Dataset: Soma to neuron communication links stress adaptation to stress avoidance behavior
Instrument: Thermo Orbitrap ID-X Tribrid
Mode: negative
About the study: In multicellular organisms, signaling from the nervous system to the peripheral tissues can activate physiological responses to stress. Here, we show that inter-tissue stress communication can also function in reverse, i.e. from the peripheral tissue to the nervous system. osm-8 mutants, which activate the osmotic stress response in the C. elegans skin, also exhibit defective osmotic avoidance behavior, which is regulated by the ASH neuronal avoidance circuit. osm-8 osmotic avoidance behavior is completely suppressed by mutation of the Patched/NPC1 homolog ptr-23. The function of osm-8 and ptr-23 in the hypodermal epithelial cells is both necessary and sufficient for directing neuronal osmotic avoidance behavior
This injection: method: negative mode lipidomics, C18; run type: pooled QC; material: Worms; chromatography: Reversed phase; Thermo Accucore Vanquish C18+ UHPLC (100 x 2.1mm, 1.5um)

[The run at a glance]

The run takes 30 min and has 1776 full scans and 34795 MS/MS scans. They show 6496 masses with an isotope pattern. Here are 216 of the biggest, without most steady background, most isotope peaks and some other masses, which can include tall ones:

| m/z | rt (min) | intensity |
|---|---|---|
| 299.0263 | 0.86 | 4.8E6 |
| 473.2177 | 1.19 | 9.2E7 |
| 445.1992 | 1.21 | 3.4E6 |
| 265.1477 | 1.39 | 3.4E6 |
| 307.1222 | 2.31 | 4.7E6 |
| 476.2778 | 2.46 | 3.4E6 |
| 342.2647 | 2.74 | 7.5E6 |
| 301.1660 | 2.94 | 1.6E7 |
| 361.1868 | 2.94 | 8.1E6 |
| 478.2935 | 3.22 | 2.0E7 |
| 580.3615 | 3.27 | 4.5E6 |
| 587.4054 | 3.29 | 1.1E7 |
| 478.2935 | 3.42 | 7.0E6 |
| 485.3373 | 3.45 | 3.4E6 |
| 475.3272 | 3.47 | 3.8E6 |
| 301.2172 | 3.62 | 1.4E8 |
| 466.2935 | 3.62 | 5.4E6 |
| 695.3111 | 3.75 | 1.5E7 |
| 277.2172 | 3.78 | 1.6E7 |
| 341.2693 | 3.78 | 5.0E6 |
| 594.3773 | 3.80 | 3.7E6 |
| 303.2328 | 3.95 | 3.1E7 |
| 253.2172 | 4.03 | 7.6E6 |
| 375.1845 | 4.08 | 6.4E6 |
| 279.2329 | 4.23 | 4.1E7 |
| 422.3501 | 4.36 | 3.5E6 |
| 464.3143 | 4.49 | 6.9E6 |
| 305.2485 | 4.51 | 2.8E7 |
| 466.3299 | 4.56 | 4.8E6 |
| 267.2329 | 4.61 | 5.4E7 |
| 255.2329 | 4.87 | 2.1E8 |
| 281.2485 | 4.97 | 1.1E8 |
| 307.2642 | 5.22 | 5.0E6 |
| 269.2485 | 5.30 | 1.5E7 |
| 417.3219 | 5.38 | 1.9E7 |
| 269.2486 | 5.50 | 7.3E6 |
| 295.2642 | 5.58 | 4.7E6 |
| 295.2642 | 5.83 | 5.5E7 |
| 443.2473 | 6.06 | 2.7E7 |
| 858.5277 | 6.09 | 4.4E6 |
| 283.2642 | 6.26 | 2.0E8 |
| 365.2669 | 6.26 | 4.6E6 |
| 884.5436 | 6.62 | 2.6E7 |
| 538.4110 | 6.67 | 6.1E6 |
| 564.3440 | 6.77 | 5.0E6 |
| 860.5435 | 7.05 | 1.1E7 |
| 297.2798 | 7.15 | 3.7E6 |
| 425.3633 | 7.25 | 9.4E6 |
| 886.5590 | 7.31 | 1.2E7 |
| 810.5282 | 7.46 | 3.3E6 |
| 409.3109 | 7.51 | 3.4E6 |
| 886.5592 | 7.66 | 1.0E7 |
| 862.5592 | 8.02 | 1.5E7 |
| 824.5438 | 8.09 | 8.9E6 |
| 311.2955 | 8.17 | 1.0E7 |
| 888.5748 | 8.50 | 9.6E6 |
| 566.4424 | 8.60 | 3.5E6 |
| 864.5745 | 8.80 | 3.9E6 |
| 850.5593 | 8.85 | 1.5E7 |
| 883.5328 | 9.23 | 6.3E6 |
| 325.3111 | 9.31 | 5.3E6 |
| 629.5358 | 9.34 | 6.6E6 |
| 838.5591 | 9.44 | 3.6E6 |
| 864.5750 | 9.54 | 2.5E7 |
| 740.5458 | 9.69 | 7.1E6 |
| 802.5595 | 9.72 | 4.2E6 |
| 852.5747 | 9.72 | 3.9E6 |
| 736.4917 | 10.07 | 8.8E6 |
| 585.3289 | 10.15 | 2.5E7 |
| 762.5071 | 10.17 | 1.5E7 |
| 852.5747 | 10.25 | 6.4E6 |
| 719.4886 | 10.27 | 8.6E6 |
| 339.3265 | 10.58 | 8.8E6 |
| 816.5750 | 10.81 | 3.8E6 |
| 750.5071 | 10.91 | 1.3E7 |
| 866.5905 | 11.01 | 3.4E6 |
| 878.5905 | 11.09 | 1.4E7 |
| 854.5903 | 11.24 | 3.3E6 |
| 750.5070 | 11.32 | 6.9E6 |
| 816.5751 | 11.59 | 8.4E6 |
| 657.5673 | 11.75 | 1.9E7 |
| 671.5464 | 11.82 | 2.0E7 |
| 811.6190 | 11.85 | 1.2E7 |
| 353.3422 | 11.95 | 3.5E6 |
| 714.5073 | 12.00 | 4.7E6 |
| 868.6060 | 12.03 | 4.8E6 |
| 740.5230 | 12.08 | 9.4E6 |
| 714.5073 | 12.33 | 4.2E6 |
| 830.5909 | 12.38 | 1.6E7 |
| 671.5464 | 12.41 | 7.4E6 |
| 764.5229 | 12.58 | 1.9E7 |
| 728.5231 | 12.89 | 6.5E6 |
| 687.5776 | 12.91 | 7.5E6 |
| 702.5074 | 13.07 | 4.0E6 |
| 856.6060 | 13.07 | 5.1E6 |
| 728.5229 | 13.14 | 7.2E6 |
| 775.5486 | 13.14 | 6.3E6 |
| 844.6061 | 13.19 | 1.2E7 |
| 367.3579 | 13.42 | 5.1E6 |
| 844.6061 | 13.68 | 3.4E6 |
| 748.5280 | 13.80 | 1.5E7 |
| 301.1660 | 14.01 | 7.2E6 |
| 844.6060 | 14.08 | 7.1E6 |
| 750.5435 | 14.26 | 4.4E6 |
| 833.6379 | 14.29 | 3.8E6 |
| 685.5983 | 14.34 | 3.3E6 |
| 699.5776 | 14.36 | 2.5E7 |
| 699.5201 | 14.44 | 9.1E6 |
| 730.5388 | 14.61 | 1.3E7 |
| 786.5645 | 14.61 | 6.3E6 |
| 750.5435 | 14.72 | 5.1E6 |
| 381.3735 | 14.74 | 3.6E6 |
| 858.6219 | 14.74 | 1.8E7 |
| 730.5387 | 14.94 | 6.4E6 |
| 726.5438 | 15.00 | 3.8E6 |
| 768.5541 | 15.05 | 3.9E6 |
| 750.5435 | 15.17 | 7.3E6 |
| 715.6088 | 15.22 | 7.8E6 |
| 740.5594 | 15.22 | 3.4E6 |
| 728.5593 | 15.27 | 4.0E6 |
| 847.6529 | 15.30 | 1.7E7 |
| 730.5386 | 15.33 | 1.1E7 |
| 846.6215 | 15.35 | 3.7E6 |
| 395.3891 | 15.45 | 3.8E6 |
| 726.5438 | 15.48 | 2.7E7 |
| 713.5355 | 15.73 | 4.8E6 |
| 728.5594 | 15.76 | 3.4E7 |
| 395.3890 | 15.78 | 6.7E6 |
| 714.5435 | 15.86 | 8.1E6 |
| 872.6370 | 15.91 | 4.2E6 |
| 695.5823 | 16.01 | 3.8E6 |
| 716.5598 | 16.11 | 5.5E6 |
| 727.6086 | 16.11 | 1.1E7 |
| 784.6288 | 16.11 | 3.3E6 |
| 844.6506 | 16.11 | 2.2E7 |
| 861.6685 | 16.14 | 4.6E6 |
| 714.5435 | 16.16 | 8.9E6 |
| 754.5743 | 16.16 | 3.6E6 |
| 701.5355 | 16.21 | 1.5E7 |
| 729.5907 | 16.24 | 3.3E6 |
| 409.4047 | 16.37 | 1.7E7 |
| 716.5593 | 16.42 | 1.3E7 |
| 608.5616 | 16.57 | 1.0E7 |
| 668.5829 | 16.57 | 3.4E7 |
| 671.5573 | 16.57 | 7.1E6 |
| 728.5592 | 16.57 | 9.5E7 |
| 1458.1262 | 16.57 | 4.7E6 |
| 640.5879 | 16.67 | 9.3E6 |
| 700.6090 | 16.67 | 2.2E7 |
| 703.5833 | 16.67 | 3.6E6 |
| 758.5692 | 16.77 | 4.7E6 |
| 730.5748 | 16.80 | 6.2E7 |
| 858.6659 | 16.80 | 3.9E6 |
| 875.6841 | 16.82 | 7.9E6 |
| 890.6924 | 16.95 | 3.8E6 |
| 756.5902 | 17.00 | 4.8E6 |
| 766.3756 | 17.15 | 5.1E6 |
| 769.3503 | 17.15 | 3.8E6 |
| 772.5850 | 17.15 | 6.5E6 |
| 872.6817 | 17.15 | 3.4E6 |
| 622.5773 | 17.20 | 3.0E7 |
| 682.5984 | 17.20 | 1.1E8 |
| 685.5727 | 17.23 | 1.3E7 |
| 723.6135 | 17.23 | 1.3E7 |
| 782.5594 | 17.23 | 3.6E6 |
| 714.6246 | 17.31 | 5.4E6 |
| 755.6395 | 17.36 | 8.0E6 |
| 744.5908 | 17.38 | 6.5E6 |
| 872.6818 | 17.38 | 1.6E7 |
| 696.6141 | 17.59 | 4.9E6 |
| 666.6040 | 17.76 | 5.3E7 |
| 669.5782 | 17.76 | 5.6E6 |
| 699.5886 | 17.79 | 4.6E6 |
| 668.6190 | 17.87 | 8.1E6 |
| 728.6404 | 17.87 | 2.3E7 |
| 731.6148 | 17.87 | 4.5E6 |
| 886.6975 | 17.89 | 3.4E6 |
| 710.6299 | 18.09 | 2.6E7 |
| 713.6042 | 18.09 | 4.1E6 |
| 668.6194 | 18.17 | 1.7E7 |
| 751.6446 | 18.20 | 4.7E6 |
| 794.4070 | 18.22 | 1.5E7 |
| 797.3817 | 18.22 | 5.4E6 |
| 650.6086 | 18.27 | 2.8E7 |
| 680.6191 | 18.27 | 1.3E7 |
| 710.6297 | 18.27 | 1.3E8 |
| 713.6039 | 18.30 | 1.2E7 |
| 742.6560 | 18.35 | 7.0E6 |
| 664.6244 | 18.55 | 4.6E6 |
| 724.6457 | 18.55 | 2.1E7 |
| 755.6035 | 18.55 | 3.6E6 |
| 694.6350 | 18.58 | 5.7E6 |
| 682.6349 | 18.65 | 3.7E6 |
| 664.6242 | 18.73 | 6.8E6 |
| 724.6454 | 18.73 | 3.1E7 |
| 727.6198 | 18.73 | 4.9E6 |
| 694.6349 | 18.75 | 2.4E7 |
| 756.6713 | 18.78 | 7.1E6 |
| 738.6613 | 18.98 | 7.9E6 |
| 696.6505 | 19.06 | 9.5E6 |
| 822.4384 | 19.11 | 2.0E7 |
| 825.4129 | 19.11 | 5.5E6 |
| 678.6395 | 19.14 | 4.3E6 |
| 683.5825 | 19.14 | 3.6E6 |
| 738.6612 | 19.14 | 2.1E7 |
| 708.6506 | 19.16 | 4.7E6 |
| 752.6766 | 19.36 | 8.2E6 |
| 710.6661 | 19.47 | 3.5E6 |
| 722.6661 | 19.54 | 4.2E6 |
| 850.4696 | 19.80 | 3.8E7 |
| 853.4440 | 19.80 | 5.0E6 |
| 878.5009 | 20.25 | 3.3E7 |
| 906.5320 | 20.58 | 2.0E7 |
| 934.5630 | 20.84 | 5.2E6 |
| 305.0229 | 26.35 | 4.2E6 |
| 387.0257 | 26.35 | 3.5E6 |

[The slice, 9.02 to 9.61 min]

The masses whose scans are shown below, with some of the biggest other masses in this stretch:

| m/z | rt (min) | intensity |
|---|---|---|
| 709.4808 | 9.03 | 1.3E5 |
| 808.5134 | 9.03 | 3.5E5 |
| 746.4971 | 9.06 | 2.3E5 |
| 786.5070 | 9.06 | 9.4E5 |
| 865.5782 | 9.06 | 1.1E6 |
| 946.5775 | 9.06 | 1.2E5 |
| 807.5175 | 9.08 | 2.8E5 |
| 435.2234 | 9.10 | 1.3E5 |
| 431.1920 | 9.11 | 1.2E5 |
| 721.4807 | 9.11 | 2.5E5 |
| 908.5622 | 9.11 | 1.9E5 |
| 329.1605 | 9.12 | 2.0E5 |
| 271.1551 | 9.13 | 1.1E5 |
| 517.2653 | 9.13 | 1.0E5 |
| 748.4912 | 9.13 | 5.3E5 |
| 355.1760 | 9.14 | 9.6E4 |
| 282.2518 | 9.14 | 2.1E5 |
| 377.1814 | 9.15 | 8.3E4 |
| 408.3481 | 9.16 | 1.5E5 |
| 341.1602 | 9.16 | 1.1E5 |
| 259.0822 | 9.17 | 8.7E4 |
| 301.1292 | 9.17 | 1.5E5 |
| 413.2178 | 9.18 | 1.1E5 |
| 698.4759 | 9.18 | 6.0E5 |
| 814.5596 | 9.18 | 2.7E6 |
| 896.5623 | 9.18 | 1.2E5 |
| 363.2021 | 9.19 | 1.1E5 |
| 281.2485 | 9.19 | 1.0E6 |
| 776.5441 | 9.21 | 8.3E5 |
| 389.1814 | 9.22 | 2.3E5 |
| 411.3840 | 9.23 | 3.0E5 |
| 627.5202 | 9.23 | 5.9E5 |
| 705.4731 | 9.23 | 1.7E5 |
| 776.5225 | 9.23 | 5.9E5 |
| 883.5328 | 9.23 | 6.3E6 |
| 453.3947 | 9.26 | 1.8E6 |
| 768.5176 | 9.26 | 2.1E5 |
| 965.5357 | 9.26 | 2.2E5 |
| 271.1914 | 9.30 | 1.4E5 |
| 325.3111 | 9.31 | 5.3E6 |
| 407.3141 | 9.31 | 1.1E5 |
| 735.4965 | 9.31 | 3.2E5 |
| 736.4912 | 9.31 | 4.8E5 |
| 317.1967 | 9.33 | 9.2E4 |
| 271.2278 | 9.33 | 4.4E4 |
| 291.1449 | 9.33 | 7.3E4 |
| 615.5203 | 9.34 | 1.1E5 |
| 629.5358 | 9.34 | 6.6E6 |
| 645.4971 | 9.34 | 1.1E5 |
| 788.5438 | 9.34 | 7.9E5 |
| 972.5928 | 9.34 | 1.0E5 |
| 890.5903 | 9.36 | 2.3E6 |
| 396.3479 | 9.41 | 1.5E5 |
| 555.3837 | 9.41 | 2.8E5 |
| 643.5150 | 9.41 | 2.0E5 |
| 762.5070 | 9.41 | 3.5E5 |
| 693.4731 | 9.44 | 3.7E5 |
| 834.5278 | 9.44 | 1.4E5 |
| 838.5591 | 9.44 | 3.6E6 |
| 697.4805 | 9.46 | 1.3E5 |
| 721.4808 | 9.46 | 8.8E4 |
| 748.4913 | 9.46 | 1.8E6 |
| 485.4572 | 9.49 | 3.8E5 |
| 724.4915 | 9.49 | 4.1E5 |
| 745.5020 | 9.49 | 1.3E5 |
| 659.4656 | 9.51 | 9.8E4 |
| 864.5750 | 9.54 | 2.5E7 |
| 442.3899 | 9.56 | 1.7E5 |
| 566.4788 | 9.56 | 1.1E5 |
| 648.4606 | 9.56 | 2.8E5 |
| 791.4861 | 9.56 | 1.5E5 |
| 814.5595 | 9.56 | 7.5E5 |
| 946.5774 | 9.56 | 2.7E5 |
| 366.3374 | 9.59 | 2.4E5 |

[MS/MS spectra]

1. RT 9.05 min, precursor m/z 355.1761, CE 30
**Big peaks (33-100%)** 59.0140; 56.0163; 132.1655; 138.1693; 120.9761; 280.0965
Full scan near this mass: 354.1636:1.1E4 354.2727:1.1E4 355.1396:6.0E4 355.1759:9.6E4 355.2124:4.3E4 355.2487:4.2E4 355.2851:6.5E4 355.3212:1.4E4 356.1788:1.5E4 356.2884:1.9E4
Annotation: Best ion formula, uncertain: C18H27O7-. This scan alone may not settle the call. The spectrum may be mixed.

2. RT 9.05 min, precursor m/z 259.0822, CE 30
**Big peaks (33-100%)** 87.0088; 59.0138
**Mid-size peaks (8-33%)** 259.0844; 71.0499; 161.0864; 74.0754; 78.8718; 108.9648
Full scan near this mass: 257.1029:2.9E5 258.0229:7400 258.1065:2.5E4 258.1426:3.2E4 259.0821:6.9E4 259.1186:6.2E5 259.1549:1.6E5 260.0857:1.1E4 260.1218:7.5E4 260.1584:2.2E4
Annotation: Best ion formula, uncertain: C11H15O7-. Estimated probability 0.65. The spectrum may be mixed.
Peak assignments: 259.0844 = precursor; 87.0088 = C3H3O3- loss of C8H12O4; 71.0499 = C4H7O- loss of C7H8O6; 59.0138 = C2H3O2-
Chance of each structure for C11H16O7 [M-H]-: CC(=O)C1(O)OC(C)C(O)(C(C)=O)C1(O)C(C)=O: 0.10; O=C1CC(O)(C(=O)O)CC(=O)OCCCCCO1: 0.04; CC(=O)OC1C(C)OC(O)(C(C)=O)C1(O)C(C)=O: 0.04; not listed: 0.82

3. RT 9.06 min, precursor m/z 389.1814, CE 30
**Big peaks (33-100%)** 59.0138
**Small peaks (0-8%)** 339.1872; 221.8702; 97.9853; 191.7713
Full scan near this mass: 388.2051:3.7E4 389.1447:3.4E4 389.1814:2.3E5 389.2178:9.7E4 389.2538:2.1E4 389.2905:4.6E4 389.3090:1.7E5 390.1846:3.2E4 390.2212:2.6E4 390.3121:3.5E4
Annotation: Best ion formula, uncertain: C18H29O9-. Estimated probability 0.64. The spectrum may be mixed.
Peak assignments: 59.0138 = C2H3O2-

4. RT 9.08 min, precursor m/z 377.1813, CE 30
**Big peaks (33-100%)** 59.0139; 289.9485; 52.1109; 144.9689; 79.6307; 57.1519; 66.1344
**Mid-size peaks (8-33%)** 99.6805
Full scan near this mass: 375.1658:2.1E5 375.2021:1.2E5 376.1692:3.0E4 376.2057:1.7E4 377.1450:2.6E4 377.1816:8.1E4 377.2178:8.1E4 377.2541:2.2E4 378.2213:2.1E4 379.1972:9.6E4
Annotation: Best ion formula, uncertain: C17H29O9-. Some main peaks are unassigned, so the spectrum may be mixed. The spectrum may be mixed.

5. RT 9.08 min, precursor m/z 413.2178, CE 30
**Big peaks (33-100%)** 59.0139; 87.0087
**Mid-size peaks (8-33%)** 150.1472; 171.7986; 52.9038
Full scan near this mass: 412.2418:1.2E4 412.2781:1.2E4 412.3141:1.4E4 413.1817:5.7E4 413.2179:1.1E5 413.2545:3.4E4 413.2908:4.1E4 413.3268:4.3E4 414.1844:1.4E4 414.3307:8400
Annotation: Best ion formula, uncertain: C21H33O8-. Estimated probability 0.64. The spectrum may be mixed.
Peak assignments: 87.0087 = C3H3O3-; 59.0139 = C2H3O2-
Chance of each structure for C20H32O6 [M+HCOO]-: Platenolide A, CCC1CC(C)C(=O)C=CC=CCC(C)OC(=O)CC(O)C(OC)C1O: 0.26; not listed: 0.74

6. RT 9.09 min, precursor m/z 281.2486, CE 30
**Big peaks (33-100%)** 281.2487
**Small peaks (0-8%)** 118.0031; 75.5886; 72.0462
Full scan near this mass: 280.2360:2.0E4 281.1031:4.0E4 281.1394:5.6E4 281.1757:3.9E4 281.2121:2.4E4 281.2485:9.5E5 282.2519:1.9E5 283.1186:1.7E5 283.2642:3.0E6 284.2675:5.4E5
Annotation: Best ion formula, uncertain: C18H33O2-. This scan alone may not settle the call.

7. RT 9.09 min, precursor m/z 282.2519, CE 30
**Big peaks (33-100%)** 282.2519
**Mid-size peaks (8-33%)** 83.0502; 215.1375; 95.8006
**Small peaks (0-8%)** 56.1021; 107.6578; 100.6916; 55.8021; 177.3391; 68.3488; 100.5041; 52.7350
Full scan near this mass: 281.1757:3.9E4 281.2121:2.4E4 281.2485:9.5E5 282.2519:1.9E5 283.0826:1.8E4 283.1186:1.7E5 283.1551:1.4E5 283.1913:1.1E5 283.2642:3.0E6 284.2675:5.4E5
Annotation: Best ion formula, uncertain: C18H33O2-. The selected precursor is its M+1 isotope peak.

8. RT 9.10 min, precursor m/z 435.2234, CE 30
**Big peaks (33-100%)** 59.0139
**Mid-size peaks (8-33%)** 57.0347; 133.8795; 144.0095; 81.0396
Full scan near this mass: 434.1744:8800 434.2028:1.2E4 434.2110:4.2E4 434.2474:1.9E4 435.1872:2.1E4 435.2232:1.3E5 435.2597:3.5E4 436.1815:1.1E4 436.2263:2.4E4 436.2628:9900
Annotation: Best ion formula, uncertain: C20H35O10-. This scan alone may not settle the call. Estimated probability 0.84.
Peak assignments: 59.0139 = C2H3O2-; 57.0347 = C3H5O-

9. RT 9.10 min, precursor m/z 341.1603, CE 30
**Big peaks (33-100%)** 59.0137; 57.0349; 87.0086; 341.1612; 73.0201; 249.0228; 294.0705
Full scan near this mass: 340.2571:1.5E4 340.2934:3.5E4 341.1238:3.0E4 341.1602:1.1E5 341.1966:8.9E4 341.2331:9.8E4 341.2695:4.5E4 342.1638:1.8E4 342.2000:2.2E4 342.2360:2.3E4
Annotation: Best ion formula, uncertain: C17H25O7-. Estimated probability 0.66. The spectrum may be mixed.
Peak assignments: 341.1612 = precursor; 87.0086 = C3H3O3-; 59.0137 = C2H3O2-; 57.0349 = C3H5O-

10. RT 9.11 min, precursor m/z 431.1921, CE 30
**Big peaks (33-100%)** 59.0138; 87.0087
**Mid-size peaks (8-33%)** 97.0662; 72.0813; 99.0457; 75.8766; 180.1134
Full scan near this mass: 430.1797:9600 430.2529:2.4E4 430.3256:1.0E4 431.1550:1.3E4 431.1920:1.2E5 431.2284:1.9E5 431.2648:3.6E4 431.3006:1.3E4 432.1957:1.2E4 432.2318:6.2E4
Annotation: Best ion formula, uncertain: C20H31O10-. Estimated probability 0.83. The spectrum may be mixed.
Peak assignments: 99.0457 = C5H7O2-; 97.0662 = C6H9O-; 87.0087 = C3H3O3-; 59.0138 = C2H3O2-

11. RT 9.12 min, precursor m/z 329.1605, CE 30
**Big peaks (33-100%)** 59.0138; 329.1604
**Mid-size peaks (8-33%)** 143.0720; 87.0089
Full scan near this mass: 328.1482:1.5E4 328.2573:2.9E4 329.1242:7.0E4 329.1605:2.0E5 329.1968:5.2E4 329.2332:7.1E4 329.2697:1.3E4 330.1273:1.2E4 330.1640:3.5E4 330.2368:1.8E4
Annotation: Best ion formula, uncertain: C16H25O7-. This scan alone may not settle the call. Estimated probability 0.83. The spectrum may be mixed.
Peak assignments: 329.1604 = precursor; 143.0720 = C7H11O3- loss of C9H14O4; 87.0089 = C3H3O3-; 59.0138 = C2H3O2-

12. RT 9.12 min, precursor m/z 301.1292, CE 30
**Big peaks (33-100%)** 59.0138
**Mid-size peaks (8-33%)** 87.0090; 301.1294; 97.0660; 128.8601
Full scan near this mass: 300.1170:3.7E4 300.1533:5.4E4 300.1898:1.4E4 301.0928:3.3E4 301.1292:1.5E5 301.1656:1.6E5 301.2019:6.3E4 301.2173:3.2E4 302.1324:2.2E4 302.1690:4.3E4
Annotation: Best ion formula, uncertain: C14H21O7-. Estimated probability 0.68. The spectrum may be mixed.
Peak assignments: 301.1294 = precursor; 97.0660 = C6H9O-; 87.0090 = C3H3O3-; 59.0138 = C2H3O2-

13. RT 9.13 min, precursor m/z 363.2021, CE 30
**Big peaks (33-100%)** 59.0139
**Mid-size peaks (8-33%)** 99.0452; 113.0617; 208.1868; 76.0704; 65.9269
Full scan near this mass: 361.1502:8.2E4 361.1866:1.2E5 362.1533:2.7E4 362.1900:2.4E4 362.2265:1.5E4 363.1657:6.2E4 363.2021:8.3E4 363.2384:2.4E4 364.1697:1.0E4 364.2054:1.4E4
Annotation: The ion is C17H31O8-. This scan alone may not settle the call. Estimated probability 0.95. The spectrum may be mixed.
Peak assignments: 113.0617 = C6H9O2-; 99.0452 = C5H7O2-; 59.0139 = C2H3O2-

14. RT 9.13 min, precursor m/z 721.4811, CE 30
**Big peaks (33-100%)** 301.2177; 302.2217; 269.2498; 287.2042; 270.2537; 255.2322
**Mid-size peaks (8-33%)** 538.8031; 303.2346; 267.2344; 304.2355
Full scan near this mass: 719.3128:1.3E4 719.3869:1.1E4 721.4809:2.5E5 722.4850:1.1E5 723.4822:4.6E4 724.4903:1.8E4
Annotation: Best ion formula, uncertain: C41H70O8P-. This scan alone may not settle the call.

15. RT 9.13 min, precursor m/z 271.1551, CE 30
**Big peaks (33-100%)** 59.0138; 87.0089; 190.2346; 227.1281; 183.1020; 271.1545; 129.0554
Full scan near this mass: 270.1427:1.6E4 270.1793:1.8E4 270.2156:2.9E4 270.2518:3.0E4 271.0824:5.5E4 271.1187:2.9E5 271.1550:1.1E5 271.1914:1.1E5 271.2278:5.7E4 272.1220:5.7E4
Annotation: Best ion formula, uncertain: C14H23O5-. Estimated probability 0.67. The spectrum may be mixed.
Peak assignments: 271.1545 = precursor; 227.1281 = C12H19O4- loss of C2H4O; 183.1020 = C10H15O3- loss of C4H8O2; 129.0554 = C6H9O3- loss of C8H14O2; 87.0089 = C3H3O3- loss of C11H20O2; 59.0138 = C2H3O2-

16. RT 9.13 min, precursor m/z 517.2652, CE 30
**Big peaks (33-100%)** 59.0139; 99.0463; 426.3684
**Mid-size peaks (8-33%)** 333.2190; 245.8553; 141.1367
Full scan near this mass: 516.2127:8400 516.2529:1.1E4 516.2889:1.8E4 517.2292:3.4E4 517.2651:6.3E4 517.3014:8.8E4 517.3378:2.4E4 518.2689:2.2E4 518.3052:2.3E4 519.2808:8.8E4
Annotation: Best ion formula, uncertain: C25H41O11-. Another ion of the same compound would help confirm this. The spectrum may be mixed.

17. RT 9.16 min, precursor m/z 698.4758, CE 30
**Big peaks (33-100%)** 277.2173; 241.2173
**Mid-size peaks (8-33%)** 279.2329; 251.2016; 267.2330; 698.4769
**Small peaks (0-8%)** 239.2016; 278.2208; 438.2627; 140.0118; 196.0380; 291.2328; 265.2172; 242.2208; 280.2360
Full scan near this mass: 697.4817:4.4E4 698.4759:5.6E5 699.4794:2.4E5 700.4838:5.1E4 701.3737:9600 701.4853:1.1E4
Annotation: Lipid: PE 15:0_18:3 (C38H70NO8P, [M-H]-).
Peak assignments: 698.4769 = precursor; 438.2627 = C20H41NO7P-; 279.2329 = C18H31O2-; 277.2173 = C18H29O2-; 267.2330 = C17H31O2-; 251.2016 = C16H27O2-; 241.2173 = C15H29O2-; 239.2016 = C15H27O2-; 140.0118 = C2H7NO4P-

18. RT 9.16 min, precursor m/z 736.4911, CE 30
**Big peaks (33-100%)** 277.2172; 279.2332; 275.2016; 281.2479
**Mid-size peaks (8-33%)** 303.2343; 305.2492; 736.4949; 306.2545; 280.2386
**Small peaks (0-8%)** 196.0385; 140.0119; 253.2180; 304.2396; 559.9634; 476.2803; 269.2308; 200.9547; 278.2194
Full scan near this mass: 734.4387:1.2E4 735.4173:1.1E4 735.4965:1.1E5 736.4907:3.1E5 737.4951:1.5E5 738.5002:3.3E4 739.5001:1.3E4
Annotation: phosphatidylethanolamine; PE 36:5; C41H72NO8P; [M-H]-.
Peak assignments: 736.4949 = precursor; 305.2492 = C20H33O2-; 281.2479 = C18H33O2-; 279.2332 = C18H31O2-; 277.2172 = C18H29O2-; 275.2016 = C18H27O2-; 253.2180 = C16H29O2-; 196.0385 = C5H11NO5P-; 140.0119 = C2H7NO4P-

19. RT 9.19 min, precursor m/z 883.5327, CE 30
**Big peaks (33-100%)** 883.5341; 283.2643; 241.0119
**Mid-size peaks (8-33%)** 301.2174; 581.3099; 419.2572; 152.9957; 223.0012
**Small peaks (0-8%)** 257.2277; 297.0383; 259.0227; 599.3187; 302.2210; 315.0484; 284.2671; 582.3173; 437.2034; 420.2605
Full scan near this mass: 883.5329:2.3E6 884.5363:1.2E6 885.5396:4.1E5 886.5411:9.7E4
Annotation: [M-H]- of PI 18:0_20:5, C47H81O13P (rule-based lipid annotation).
Peak assignments: 883.5341 = precursor; 599.3187 = C27H52O12P-; 581.3099 = C27H50O11P-; 419.2572 = C21H40O6P-; 315.0484 = C9H16O10P-; 301.2174 = C20H29O2-; 297.0383 = C9H14O9P-; 283.2643 = C18H35O2-; 259.0227 = C6H12O9P-; 257.2277 = C19H29-; 241.0119 = C6H10O8P-; 223.0012 = C6H8O7P-; 152.9957 = C3H6O5P-

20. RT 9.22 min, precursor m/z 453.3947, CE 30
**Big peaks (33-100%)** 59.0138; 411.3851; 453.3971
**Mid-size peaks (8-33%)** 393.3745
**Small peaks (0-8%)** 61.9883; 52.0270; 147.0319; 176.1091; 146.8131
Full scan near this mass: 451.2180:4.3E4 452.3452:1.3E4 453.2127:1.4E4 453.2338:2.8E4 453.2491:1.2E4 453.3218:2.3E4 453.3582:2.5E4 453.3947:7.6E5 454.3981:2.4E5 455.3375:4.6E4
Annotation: The ion is C28H53O4-. Estimated probability 1.00.
Peak assignments: 453.3971 = precursor; 411.3851 = C26H51O3- loss of C2H2O; 393.3745 = C26H49O2- loss of C2H4O2; 59.0138 = C2H3O2-

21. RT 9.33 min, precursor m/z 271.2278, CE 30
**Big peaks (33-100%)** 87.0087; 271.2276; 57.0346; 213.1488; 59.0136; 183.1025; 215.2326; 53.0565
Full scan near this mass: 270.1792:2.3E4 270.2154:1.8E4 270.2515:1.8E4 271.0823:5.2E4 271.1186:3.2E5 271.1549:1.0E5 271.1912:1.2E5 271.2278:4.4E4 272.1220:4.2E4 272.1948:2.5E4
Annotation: Best ion formula, uncertain: C16H31O3-. Estimated probability 0.65. The spectrum may be mixed.
Peak assignments: 271.2276 = precursor; 213.1488 = C12H21O3- loss of C4H10; 87.0087 = C3H3O3- loss of C13H28; 59.0136 = C2H3O2-; 57.0346 = C3H5O-

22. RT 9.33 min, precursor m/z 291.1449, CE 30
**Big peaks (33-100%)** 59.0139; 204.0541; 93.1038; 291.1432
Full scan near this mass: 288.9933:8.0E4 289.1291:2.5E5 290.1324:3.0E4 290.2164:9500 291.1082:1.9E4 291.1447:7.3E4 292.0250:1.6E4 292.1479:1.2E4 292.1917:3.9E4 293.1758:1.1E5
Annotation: The ion is C13H23O7-. Another ion of the same compound would help confirm this.

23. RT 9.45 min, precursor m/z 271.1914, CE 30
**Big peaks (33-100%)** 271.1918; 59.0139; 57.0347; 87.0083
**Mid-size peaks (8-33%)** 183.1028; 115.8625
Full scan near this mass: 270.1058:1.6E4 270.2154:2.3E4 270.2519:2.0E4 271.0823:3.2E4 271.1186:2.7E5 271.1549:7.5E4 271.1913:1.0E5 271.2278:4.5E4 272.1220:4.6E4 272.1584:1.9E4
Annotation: The ion is C15H27O4-. Estimated probability 0.97.
Peak assignments: 271.1918 = precursor; 183.1028 = C10H15O3- loss of C5H12O; 87.0083 = C3H3O3- loss of C12H24O; 59.0139 = C2H3O2-; 57.0347 = C3H5O-

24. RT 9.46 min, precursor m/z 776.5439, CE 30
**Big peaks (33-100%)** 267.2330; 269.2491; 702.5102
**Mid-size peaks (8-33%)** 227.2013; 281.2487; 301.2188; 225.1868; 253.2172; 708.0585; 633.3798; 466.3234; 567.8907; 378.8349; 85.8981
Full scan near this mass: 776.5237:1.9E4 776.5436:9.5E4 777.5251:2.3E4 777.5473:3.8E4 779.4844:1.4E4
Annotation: PC 31:1, C39H76NO8P, [M+CH3COO]-; phosphatidylcholine by its class-specific fragments.
Peak assignments: 281.2487 = C18H33O2-; 269.2491 = C17H33O2-; 267.2330 = C17H31O2-; 253.2172 = C16H29O2-; 227.2013 = C14H27O2-; 225.1868 = C14H25O2-

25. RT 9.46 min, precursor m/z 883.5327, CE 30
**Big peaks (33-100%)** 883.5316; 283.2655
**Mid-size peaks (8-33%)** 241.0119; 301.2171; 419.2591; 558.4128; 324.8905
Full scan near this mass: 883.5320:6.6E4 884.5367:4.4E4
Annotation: The fragments point to phosphatidylinositol: PI 18:0_20:5, C47H81O13P, [M-H]-.
Peak assignments: 883.5316 = precursor; 419.2591 = C28H35O3-; 301.2171 = C20H29O2-; 241.0119 = C6H10O8P-

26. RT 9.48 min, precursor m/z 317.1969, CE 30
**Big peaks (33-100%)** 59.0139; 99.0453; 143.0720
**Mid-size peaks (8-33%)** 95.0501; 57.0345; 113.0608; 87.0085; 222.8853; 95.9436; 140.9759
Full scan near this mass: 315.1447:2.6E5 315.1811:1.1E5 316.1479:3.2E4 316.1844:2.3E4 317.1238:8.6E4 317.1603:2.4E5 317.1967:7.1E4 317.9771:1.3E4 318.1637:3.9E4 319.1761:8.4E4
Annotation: The ion is C16H29O6-. Estimated probability 0.98.
Peak assignments: 143.0720 = C7H11O3- loss of C9H18O3; 113.0608 = C6H9O2-; 99.0453 = C5H7O2-; 95.0501 = C6H7O-; 87.0085 = C3H3O3-; 59.0139 = C2H3O2-; 57.0345 = C3H5O-

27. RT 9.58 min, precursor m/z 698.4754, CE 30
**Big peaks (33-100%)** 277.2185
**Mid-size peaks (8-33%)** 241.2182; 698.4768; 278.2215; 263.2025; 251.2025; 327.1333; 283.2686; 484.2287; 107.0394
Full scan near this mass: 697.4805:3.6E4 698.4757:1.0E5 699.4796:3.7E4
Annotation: Likely formula C38H70NO8P ([M-H]-, ion C38H69NO8P-). Estimated probability 0.97. Likely class: Glycerophospholipids.
Peak assignments: 698.4768 = precursor; 263.2025 = C17H27O2-; 251.2025 = C16H27O2-; 241.2182 = C15H29O2-

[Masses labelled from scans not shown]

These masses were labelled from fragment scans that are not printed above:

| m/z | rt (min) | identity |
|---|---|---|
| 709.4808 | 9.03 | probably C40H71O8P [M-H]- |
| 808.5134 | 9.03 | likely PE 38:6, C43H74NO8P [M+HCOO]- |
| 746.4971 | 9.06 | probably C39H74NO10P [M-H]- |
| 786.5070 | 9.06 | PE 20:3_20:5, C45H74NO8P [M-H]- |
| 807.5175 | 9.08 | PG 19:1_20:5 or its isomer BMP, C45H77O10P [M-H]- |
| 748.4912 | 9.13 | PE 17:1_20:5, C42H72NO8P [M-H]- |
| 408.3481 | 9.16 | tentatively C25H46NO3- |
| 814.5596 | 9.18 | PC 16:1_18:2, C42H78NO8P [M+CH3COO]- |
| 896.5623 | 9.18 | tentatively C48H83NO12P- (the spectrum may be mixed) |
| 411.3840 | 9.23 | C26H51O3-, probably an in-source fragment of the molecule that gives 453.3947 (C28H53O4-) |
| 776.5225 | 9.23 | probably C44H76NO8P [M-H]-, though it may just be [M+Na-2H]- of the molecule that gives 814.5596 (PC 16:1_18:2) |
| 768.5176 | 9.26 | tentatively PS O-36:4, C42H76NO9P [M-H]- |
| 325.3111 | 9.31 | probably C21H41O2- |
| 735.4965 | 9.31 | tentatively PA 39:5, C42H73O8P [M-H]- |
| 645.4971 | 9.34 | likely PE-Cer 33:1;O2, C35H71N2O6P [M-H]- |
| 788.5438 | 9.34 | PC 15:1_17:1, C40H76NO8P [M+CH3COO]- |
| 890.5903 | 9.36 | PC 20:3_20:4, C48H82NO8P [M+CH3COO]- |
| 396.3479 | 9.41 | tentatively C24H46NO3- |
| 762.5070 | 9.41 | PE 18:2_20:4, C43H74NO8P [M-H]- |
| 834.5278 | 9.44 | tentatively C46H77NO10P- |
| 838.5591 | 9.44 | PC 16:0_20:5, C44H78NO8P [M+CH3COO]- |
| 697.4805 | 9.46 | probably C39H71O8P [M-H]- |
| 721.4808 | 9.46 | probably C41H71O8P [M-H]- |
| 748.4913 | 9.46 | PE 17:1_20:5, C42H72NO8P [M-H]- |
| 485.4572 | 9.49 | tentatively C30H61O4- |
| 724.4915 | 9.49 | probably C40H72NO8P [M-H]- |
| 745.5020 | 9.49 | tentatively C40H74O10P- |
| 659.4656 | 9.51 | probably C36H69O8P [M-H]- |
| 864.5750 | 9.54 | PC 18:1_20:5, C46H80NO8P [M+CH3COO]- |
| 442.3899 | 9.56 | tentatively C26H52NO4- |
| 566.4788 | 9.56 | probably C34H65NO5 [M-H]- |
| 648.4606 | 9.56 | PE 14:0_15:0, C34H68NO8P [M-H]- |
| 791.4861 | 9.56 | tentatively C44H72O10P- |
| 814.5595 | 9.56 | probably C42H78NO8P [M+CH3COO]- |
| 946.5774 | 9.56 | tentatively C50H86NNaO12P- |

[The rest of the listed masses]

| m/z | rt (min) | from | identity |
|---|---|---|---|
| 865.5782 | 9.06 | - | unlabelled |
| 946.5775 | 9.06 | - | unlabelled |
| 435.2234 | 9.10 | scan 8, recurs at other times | tentatively C20H35O10- (perhaps background, or a peak's tail) |
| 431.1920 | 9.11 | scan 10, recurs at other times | tentatively C20H31O10- (the spectrum may be mixed) (perhaps background, or a peak's tail) |
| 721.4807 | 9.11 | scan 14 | tentatively C41H70O8P- |
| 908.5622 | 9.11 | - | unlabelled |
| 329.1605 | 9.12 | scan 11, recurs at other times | tentatively C16H25O7- (the spectrum may be mixed) (perhaps background, or a peak's tail) |
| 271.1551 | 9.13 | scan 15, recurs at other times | tentatively C14H23O5- (the spectrum may be mixed) (perhaps background, or a peak's tail) |
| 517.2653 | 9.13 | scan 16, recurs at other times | tentatively C25H41O11- (the spectrum may be mixed) (perhaps background, or a peak's tail) |
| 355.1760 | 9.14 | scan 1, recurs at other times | tentatively C18H27O7- (the spectrum may be mixed) (perhaps background, or a peak's tail) |
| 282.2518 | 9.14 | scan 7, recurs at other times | perhaps an isotope peak of C18H33O2- (perhaps background, or a peak's tail) |
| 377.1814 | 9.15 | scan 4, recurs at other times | tentatively C17H29O9- (the spectrum may be mixed) (perhaps background, or a peak's tail) |
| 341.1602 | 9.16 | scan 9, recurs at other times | tentatively C17H25O7- (the spectrum may be mixed) (perhaps background, or a peak's tail) |
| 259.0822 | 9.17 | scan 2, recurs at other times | tentatively C11H15O7- (the spectrum may be mixed) (perhaps background, or a peak's tail) |
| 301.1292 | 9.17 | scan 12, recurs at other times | tentatively C14H21O7- (the spectrum may be mixed) (perhaps background, or a peak's tail) |
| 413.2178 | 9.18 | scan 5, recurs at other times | tentatively C21H33O8- (the spectrum may be mixed) (perhaps background, or a peak's tail) |
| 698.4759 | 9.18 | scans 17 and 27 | PE 15:0_18:3, C38H70NO8P [M-H]- |
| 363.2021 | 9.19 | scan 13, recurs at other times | probably C17H31O8- (the spectrum may be mixed) (perhaps background, or a peak's tail) |
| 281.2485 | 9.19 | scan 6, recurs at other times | tentatively C18H33O2- (perhaps background, or a peak's tail) |
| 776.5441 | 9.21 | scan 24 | PC 31:1, C39H76NO8P [M+CH3COO]- |
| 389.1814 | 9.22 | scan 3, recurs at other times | tentatively C18H29O9- (the spectrum may be mixed) (perhaps background, or a peak's tail) |
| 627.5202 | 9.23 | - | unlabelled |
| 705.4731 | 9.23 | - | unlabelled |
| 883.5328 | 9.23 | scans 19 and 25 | PI 18:0_20:5, C47H81O13P [M-H]- |
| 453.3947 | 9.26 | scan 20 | C28H53O4- |
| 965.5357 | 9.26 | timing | probably [M-H+CH3COONa]- of the molecule that gives 883.5328 (PI 18:0_20:5) |
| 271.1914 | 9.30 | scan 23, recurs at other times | C15H27O4- (perhaps background, or a peak's tail) |
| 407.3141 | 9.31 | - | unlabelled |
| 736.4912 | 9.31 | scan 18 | PE 36:5, C41H72NO8P [M-H]- |
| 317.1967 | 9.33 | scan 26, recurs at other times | C16H29O6- (perhaps background, or a peak's tail) |
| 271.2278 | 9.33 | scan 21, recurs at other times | tentatively C16H31O3- (the spectrum may be mixed) (perhaps background, or a peak's tail) |
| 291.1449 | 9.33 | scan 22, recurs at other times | probably C13H23O7- (perhaps background, or a peak's tail) |
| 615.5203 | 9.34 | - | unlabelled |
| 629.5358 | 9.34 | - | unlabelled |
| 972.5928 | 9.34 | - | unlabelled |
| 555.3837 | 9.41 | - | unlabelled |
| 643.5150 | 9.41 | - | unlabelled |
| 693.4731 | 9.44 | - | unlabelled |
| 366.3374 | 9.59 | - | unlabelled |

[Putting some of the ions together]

- At 9.23 min, 2 masses probably come from one molecule, PI 18:0_20:5 (C47H81O13P): 883.5328 [M-H]- and 965.5357 [M-H+CH3COONa]-.